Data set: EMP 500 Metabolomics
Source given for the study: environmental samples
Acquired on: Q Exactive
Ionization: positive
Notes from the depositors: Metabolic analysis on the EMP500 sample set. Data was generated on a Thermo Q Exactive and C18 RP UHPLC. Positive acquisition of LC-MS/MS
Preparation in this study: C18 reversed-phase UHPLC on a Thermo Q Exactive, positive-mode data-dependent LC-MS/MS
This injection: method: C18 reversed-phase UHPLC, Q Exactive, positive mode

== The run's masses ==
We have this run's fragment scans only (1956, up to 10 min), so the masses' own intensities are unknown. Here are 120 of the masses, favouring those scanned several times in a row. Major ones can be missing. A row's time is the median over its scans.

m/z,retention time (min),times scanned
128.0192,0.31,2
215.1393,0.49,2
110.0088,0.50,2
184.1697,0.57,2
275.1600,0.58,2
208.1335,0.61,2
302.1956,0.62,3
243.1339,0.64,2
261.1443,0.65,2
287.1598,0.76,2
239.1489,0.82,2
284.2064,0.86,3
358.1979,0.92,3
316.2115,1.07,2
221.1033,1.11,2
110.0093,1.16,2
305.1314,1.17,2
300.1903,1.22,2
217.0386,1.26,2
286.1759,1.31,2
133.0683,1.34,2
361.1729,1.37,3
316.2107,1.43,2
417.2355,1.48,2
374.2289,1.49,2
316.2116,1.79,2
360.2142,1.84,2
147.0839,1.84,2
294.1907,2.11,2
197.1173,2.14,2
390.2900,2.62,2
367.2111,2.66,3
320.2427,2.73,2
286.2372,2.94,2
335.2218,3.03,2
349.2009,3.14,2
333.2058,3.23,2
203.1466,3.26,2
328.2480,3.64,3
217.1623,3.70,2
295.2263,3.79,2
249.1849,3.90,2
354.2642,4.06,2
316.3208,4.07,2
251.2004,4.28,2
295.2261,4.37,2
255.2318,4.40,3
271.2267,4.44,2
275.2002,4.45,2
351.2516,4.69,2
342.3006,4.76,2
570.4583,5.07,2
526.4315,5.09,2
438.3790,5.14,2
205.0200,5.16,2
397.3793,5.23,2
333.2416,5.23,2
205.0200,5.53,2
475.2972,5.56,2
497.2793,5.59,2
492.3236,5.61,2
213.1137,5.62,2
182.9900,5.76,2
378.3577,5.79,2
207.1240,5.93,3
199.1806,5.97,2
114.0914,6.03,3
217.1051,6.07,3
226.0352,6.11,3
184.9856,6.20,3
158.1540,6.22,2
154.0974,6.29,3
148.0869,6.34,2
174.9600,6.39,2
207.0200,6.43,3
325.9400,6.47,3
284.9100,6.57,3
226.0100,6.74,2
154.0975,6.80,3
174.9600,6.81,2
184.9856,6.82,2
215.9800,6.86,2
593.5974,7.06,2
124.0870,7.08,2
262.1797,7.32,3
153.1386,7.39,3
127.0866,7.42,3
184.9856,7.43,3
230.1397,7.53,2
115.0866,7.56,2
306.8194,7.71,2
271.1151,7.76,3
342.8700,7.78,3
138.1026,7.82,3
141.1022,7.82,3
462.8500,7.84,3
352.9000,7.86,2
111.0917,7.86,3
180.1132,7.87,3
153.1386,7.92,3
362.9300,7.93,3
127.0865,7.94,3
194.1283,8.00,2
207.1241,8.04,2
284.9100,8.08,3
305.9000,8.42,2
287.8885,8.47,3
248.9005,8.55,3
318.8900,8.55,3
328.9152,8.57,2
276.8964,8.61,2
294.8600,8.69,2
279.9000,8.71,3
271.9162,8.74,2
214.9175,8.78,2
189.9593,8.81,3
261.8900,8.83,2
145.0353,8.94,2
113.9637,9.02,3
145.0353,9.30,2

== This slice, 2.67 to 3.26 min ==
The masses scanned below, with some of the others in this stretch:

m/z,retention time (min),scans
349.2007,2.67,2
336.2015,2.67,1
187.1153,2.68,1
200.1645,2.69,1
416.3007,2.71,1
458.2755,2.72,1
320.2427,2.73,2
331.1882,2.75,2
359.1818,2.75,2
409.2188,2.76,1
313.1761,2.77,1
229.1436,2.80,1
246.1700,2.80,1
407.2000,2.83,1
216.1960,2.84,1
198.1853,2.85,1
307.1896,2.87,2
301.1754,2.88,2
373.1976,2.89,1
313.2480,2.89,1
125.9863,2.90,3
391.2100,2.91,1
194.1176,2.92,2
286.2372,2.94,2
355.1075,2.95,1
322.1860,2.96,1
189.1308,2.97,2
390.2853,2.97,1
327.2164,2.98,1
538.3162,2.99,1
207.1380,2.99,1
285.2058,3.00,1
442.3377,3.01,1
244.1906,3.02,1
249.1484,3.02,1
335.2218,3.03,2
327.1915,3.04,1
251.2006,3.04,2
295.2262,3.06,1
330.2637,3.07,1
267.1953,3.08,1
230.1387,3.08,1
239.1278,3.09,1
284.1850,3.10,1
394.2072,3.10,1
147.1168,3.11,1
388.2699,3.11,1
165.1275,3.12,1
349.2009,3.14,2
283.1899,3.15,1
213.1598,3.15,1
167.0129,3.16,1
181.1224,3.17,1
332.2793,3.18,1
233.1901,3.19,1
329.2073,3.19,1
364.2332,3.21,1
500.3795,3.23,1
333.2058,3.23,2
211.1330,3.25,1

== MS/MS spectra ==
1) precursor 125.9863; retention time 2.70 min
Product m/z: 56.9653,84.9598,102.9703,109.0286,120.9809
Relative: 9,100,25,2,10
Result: Likely calcium adduct ion: CaC3H4NO2+. Estimated probability 0.65.

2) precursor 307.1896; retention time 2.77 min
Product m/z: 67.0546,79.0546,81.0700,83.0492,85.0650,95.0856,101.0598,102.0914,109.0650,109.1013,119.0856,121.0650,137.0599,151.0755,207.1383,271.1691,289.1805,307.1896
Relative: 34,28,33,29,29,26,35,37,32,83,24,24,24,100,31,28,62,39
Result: Ion formula probably C18H27O4+. Estimated probability 0.89.
Peaks:
- 67.0546 C5H7+
- 79.0546 C6H7+
- 81.0700 C6H9+
- 83.0492 C5H7O+
- 85.0650 C5H9O+
- 95.0856 C7H11+
- 101.0598 C5H9O2+
- 109.0650 C7H9O+
- 109.1013 C8H13+
- 119.0856 C9H11+
- 121.0650 C8H9O+
- 137.0599 C8H9O2+
- 151.0755 C9H11O2+
- 207.1383 C13H19O2+
- 271.1691 C18H23O2+
- 289.1805 C18H25O3+
- 307.1896 C18H27O4+ precursor

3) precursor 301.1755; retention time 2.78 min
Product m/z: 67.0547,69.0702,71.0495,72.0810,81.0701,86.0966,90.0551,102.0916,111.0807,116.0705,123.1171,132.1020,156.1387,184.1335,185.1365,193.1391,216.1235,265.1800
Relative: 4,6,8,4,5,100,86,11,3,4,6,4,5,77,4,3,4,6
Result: Ion C14H25N2O5+, likely [M+H]+ of C14H24N2O5; structure open. Estimated probability 0.88. Likely class: Carboxylic acids and derivatives. This scan alone may not settle the call.
Peaks:
- 69.0702 C5H9+
- 71.0495 C4H7O+
- 81.0701 C6H9+
- 86.0966 C5H12N+
- 90.0551 C3H8NO2+
- 102.0916 C5H12NO+
- 123.1171 C9H15+
- 132.1020 C6H14NO2+
- 156.1387 C9H18NO+
- 184.1335 C10H18NO2+
- 216.1235 C10H18NO4+

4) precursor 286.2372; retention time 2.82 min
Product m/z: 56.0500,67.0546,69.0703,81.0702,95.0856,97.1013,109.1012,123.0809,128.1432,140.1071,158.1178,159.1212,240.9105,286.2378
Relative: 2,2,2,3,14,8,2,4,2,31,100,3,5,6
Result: Ion C16H32NO3+, likely [M+H]+ of C16H31NO3; structure open. Estimated probability 0.76.
Peaks:
- 95.0856 C7H11+
- 97.1013 C7H13+
- 123.0809 C8H11O+
- 140.1071 C8H14NO+
- 158.1178 C8H16NO2+
- 286.2378 C16H32NO3+ precursor

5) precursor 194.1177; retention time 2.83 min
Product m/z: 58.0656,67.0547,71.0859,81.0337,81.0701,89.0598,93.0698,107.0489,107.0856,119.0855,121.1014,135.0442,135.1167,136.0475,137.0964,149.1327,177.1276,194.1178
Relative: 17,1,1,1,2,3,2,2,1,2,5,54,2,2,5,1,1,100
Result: The ion is C11H16NO2+. Estimated probability 1.00.
Peaks:
- 58.0656 C3H8N+
- 107.0489 C7H7O+
- 121.1014 C9H13+
- 135.0442 C8H7O2+
- 137.0964 C9H13O+
- 194.1178 C11H16NO2+ precursor

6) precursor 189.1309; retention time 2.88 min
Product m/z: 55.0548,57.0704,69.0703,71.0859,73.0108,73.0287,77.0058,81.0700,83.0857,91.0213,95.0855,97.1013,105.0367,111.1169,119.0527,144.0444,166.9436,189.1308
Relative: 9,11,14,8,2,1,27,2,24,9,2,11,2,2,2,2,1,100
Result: The ion is C10H21OS+. Estimated probability 1.00.
Peaks:
- 55.0548 C4H7+
- 57.0704 C4H9+
- 69.0703 C5H9+
- 71.0859 C5H11+
- 73.0108 C3H5S+
- 77.0058 C2H5OS+
- 81.0700 C6H9+
- 83.0857 C6H11+
- 91.0213 C3H7OS+
- 95.0855 C7H11+
- 97.1013 C7H13+
- 105.0367 C4H9OS+
- 111.1169 C8H15+
- 119.0527 C5H11OS+
- 189.1308 C10H21OS+ precursor

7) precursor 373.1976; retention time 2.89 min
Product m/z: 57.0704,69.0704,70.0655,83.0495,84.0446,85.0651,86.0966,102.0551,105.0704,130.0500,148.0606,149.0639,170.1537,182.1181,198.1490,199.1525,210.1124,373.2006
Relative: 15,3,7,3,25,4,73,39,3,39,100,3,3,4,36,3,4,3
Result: Ion C17H29N2O7+, likely [M+H]+ of C17H28N2O7; structure open. Estimated probability 0.98. Likely class: Carboxylic acids and derivatives.
Peaks:
- 57.0704 C4H9+
- 70.0655 C4H8N+
- 84.0446 C4H6NO+
- 85.0651 C5H9O+
- 86.0966 C5H12N+
- 102.0551 C4H8NO2+
- 130.0500 C5H8NO3+
- 148.0606 C5H10NO4+
- 182.1181 C10H16NO2+
- 198.1490 C11H20NO2+
- 210.1124 C11H16NO3+
- 373.2006 C17H29N2O7+ precursor

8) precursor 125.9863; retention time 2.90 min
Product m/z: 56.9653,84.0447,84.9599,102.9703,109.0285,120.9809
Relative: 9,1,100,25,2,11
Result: Likely calcium adduct ion: CaC3H4NO2+. Estimated probability 0.65.

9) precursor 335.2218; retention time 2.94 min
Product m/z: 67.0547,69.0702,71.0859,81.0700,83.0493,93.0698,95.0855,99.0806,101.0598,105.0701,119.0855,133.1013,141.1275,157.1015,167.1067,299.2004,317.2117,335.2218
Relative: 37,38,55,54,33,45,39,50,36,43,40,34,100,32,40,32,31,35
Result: The ion is C20H31O4+. Estimated probability 1.00.
Peaks:
- 67.0547 C5H7+
- 69.0702 C5H9+
- 71.0859 C5H11+
- 81.0700 C6H9+
- 83.0493 C5H7O+
- 93.0698 C7H9+
- 95.0855 C7H11+
- 99.0806 C6H11O+
- 101.0598 C5H9O2+
- 105.0701 C8H9+
- 119.0855 C9H11+
- 133.1013 C10H13+
- 141.1275 C9H17O+
- 157.1015 C12H13+
- 167.1067 C10H15O2+
- 299.2004 C20H27O2+
- 317.2117 C20H29O3+
- 335.2218 C20H31O4+ precursor

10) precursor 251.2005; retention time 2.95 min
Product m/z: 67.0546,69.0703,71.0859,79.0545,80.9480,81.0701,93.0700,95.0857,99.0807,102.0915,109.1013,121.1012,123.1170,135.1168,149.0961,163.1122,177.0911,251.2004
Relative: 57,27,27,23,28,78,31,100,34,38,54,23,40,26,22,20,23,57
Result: The ion is C16H27O2+. Estimated probability 1.00.
Peaks:
- 67.0546 C5H7+
- 69.0703 C5H9+
- 71.0859 C5H11+
- 79.0545 C6H7+
- 81.0701 C6H9+
- 93.0700 C7H9+
- 95.0857 C7H11+
- 99.0807 C6H11O+
- 109.1013 C8H13+
- 121.1012 C9H13+
- 123.1170 C9H15+
- 135.1168 C10H15+
- 149.0961 C10H13O+
- 163.1122 C11H15O+
- 251.2004 C16H27O2+ precursor

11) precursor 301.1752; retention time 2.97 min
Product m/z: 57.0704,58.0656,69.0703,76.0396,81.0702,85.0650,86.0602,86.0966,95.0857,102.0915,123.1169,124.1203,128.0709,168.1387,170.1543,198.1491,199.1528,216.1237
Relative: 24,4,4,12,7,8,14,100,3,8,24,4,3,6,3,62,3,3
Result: Ion C14H25N2O5+, likely [M+H]+ of C14H24N2O5; structure open. Estimated probability 0.94. Likely class: Carboxylic acids and derivatives.
Peaks:
- 57.0704 C4H9+
- 69.0703 C5H9+
- 76.0396 C2H6NO2+
- 81.0702 C6H9+
- 85.0650 C5H9O+
- 86.0602 C4H8NO+
- 86.0966 C5H12N+
- 102.0915 C5H12NO+
- 123.1169 C9H15+
- 168.1387 C10H18NO+
- 198.1491 C11H20NO2+

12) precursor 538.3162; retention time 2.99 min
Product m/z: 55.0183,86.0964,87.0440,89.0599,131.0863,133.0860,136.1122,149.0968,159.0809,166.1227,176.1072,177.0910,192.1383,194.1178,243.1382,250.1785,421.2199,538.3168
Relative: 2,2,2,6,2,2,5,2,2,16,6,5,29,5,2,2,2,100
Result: By mass alone: 149.0968 C10H13O+, 136.1122 C9H14N+, 131.0863 C10H11+, 89.0599 C4H9O2+, 87.0440 C4H7O2+, 86.0964 C5H12N+, 55.0183 C3H3O+. Possible markers: 89.0599 (polyethylene glycol unit). Ranked ion formulas (unconfirmed): C32H44NO6+, score 0.44.

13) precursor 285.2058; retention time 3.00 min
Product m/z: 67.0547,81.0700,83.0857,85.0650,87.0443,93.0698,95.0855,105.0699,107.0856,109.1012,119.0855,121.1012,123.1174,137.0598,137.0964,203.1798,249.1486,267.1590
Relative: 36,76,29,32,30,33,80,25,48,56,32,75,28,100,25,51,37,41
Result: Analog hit: Nephrosteranic acid | CCCCCCCCCCCC1OC(=O)C(C)C1C(=O)O | [M+H]+ | delta -14.0157 | -CH2. Formula C16H28O4, [M+H]+. The link is tentative.
Peaks:
- 67.0547 C5H7+
- 81.0700 C6H9+
- 83.0857 C6H11+
- 93.0698 C7H9+
- 95.0855 C7H11+
- 105.0699 C8H9+
- 107.0856 C8H11+
- 109.1012 C8H13+
- 119.0855 C9H11+
- 121.1012 C9H13+
- 123.1174 C9H15+
- 137.0598 C8H9O2+
- 137.0964 C9H13O+
- 203.1798 C15H23+

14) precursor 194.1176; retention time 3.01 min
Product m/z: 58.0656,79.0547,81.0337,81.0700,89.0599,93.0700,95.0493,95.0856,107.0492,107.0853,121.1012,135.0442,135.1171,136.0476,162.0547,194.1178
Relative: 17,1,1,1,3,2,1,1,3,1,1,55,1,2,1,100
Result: Ion C11H16NO2+, likely [M]+ of C11H16NO2; structure open. Estimated probability 0.87.
Peaks:
- 58.0656 C3H8N+
- 107.0492 C7H7O+
- 135.0442 C8H7O2+
- 194.1178 C11H16NO2+ precursor
Structure candidates for C11H16NO2 [M]+, most likely first:
- (4-carboxyphenyl)methyl-trimethylazanium, C[N+](C)(C)Cc1ccc(C(=O)O)cc1: 0.57
- (3-carboxyphenyl)methyl-trimethylazanium, C[N+](C)(C)Cc1cccc(C(=O)O)c1: 0.06
- not listed: 0.37

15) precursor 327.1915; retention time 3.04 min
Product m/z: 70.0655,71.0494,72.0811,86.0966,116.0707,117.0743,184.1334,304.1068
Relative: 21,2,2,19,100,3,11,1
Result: Ion C16H27N2O5+, likely [M+H]+ of C16H26N2O5; structure open. Estimated probability 1.00.
Peaks:
- 70.0655 C4H8N+
- 86.0966 C5H12N+
- 116.0707 C5H10NO2+
- 184.1334 C10H18NO2+

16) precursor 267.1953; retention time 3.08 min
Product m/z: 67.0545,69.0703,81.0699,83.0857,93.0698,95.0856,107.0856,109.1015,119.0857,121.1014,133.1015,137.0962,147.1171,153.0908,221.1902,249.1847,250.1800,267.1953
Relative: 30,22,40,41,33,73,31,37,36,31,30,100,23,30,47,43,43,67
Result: Appears at about the same time as scan 13, and the two masses fit one molecule, C16H28O4, as [M+H]+ there and [M+H-H2O]+ here. The ion is then C16H27O3+.
Peaks:
- 67.0545 C5H7+
- 69.0703 C5H9+
- 81.0699 C6H9+
- 83.0857 C6H11+
- 93.0698 C7H9+
- 95.0856 C7H11+
- 107.0856 C8H11+
- 109.1015 C8H13+
- 119.0857 C9H11+
- 121.1014 C9H13+
- 133.1015 C10H13+
- 137.0962 C9H13O+
- 147.1171 C11H15+
- 221.1902 C15H25O+
- 249.1847 C16H25O2+
- 267.1953 C16H27O3+ precursor

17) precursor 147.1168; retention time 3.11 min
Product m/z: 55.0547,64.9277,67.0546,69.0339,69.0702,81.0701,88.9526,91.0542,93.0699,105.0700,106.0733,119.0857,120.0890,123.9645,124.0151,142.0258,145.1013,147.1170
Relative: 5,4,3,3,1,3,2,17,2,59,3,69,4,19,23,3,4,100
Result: The ion is C11H15+. Estimated probability 1.00.
Peaks:
- 55.0547 C4H7+
- 67.0546 C5H7+
- 91.0542 C7H7+
- 105.0700 C8H9+
- 119.0857 C9H11+
- 147.1170 C11H15+ precursor

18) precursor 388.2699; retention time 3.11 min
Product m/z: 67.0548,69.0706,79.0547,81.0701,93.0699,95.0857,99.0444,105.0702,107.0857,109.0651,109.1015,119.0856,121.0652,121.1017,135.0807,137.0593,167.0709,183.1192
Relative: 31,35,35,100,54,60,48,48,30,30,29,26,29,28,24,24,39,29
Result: Ion C20H38NO6+, likely [M+NH4]+ of C20H34O6; structure open. Estimated probability 0.90.
Peaks:
- 67.0548 C5H7+
- 69.0706 C5H9+
- 79.0547 C6H7+
- 81.0701 C6H9+
- 93.0699 C7H9+
- 95.0857 C7H11+
- 99.0444 C5H7O2+
- 105.0702 C8H9+
- 107.0857 C8H11+
- 109.0651 C7H9O+
- 109.1015 C8H13+
- 119.0856 C9H11+
- 121.0652 C8H9O+
- 121.1017 C9H13+
- 135.0807 C9H11O+
- 137.0593 C8H9O2+
- 167.0709 C9H11O3+

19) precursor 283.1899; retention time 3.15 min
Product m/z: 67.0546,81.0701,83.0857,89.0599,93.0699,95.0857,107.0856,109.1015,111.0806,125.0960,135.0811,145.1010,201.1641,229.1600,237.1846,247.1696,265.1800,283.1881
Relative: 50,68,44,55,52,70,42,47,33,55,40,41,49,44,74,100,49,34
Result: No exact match. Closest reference: FA 18:2;O3 ([M+H-H2O]+ 311.2217), shifted by -28.0313 (-C2H4). That gives C16H27O4+. The link is tentative.
Peaks:
- 67.0546 C5H7+
- 81.0701 C6H9+
- 83.0857 C6H11+
- 93.0699 C7H9+
- 95.0857 C7H11+
- 107.0856 C8H11+
- 109.1015 C8H13+
- 111.0806 C7H11O+
- 125.0960 C8H13O+
- 135.0811 C9H11O+
- 145.1010 C11H13+
- 201.1641 C15H21+
- 229.1600 C16H21O+
- 247.1696 C16H23O2+
- 265.1800 C16H25O3+
- 283.1881 C16H27O4+ precursor

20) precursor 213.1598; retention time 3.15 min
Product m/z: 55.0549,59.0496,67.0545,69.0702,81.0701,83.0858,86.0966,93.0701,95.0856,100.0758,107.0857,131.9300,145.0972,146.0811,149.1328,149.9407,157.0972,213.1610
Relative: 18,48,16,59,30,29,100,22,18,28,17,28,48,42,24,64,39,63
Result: Ion formula probably C11H21N2O2+. Estimated probability 0.61.
Peaks:
- 55.0549 C4H7+
- 59.0496 C3H7O+
- 67.0545 C5H7+
- 69.0702 C5H9+
- 81.0701 C6H9+
- 83.0858 C6H11+
- 86.0966 C5H12N+
- 93.0701 C7H9+
- 95.0856 C7H11+
- 100.0758 C5H10NO+
- 107.0857 C8H11+
- 145.0972 C6H13N2O2+
- 157.0972 C7H13N2O2+
- 213.1610 C11H21N2O2+ precursor

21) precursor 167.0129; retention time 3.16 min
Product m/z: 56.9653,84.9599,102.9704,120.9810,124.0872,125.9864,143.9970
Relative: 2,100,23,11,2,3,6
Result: Reads as inorganic or metal-containing ion. Estimated probability 0.80.

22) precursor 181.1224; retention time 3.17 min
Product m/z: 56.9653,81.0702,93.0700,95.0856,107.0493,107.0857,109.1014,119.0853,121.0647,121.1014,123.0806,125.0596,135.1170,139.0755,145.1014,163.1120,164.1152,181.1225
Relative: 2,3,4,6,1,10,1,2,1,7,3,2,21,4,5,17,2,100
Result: Neutral formula C11H16O2 ([M+H]+); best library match Dihydroactinidiolide, SMILES CC1(C)CCCC2(C)OC(=O)C=C12. Isomers are not excluded.
Peaks:
- 81.0702 C6H9+
- 93.0700 C7H9+
- 95.0856 C7H11+
- 107.0493 C7H7O+
- 107.0857 C8H11+
- 109.1014 C8H13+
- 119.0853 C9H11+
- 121.0647 C8H9O+
- 121.1014 C9H13+
- 123.0806 C8H11O+
- 125.0596 C7H9O2+
- 135.1170 C10H15+
- 139.0755 C8H11O2+
- 145.1014 C11H13+
- 163.1120 C11H15O+
- 181.1225 C11H17O2+ precursor

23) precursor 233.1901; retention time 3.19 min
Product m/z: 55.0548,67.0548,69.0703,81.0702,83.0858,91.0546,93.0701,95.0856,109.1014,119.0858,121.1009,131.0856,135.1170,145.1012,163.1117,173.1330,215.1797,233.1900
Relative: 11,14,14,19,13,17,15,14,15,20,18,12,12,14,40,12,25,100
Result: The ion is C16H25O+. Estimated probability 1.00.
Peaks:
- 55.0548 C4H7+
- 67.0548 C5H7+
- 69.0703 C5H9+
- 81.0702 C6H9+
- 83.0858 C6H11+
- 91.0546 C7H7+
- 93.0701 C7H9+
- 95.0856 C7H11+
- 109.1014 C8H13+
- 119.0858 C9H11+
- 121.1009 C9H13+
- 131.0856 C10H11+
- 135.1170 C10H15+
- 145.1012 C11H13+
- 163.1117 C11H15O+
- 173.1330 C13H17+
- 215.1797 C16H23+
- 233.1900 C16H25O+ precursor

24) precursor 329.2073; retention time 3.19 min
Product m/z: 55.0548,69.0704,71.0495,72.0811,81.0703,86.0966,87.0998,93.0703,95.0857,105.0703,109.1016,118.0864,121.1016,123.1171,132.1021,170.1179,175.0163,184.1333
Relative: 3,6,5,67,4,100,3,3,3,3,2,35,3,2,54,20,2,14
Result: Ion C16H29N2O5+, likely [M+H]+ of C16H28N2O5; structure open. Estimated probability 0.94. Likely class: Carboxylic acids and derivatives.
Peaks:
- 69.0704 C5H9+
- 71.0495 C4H7O+
- 72.0811 C4H10N+
- 81.0703 C6H9+
- 86.0966 C5H12N+
- 118.0864 C5H12NO2+
- 132.1021 C6H14NO2+
- 170.1179 C9H16NO2+
- 184.1333 C10H18NO2+

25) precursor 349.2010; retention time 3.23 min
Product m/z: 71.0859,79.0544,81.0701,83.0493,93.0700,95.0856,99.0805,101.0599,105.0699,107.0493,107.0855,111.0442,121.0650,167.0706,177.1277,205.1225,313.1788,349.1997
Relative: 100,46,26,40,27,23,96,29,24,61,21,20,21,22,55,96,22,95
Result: The ion is best explained as C20H29O5+.
Peaks:
- 71.0859 C5H11+
- 79.0544 C6H7+
- 81.0701 C6H9+
- 83.0493 C5H7O+
- 93.0700 C7H9+
- 95.0856 C7H11+
- 99.0805 C6H11O+
- 101.0599 C5H9O2+
- 105.0699 C8H9+
- 107.0493 C7H7O+
- 107.0855 C8H11+
- 111.0442 C6H7O2+
- 121.0650 C8H9O+
- 167.0706 C9H11O3+
- 177.1277 C12H17O+
- 205.1225 C13H17O2+
- 313.1788 C20H25O3+
- 349.1997 C20H29O5+ precursor

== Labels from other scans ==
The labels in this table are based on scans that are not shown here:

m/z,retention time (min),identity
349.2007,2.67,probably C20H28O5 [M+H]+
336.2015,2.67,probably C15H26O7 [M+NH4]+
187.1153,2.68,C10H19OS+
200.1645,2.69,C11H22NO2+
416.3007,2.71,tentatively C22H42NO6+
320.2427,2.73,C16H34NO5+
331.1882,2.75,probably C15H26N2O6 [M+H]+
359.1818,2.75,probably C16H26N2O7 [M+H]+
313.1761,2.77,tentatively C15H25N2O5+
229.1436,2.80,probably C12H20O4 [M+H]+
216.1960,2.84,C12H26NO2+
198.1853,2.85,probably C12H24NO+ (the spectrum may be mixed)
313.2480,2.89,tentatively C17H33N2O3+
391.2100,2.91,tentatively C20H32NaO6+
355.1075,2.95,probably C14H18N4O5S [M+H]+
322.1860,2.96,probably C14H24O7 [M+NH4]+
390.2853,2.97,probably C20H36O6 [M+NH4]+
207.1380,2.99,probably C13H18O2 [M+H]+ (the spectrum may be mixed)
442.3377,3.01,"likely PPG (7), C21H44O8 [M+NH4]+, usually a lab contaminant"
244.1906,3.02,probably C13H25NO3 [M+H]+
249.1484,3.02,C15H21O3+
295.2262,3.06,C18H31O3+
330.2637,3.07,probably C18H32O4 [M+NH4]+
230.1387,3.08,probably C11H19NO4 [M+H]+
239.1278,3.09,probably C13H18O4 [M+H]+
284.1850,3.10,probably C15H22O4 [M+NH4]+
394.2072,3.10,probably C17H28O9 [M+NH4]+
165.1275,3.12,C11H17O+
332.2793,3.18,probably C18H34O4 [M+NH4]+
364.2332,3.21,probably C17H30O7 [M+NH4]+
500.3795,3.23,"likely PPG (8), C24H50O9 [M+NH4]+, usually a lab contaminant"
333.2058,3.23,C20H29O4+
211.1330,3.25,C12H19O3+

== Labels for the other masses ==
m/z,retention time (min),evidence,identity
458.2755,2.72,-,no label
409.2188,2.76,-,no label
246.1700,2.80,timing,probably [M+NH4]+ of the molecule that gives 229.1436 (C12H20O4)
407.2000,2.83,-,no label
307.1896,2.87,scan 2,tentatively C18H27O4+
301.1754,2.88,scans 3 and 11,probably C14H24N2O5 [M+H]+
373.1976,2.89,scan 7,probably C17H28N2O7 [M+H]+
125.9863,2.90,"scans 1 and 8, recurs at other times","probably a calcium adduct ion (perhaps background, or a peak's tail)"
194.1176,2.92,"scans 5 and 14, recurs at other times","probably C11H16NO2 [M]+ (perhaps background, or a peak's tail)"
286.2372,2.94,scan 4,probably C16H31NO3 [M+H]+
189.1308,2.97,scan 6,C10H21OS+
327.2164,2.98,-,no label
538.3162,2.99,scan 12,no label
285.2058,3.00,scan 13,probably C16H28O4 [M+H]+
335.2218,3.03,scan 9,C20H31O4+
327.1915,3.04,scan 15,probably C16H26N2O5 [M+H]+
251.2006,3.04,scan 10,C16H27O2+
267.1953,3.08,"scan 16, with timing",probably [M+H-H2O]+ of the molecule that gives 285.2058 (C16H28O4)
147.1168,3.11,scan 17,C11H15+
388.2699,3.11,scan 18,probably C20H34O6 [M+NH4]+
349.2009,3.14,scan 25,C20H29O5+
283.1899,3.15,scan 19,C16H27O4+
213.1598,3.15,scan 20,tentatively C11H21N2O2+
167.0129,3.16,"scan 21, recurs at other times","probably an inorganic or metal-containing ion (perhaps background, or a peak's tail)"
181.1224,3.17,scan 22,"putatively Dihydroactinidiolide, C11H16O2 [M+H]+"
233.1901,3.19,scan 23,C16H25O+
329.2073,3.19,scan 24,probably C16H28N2O5 [M+H]+

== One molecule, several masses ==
- At 2.80 min, 2 masses probably come from one molecule, C12H20O4: 229.1436 [M+H]+ and 246.1700 [M+NH4]+.
- At 3.00 min, 2 masses probably come from one molecule, C16H28O4: 285.2058 [M+H]+ and 267.1953 [M+H-H2O]+.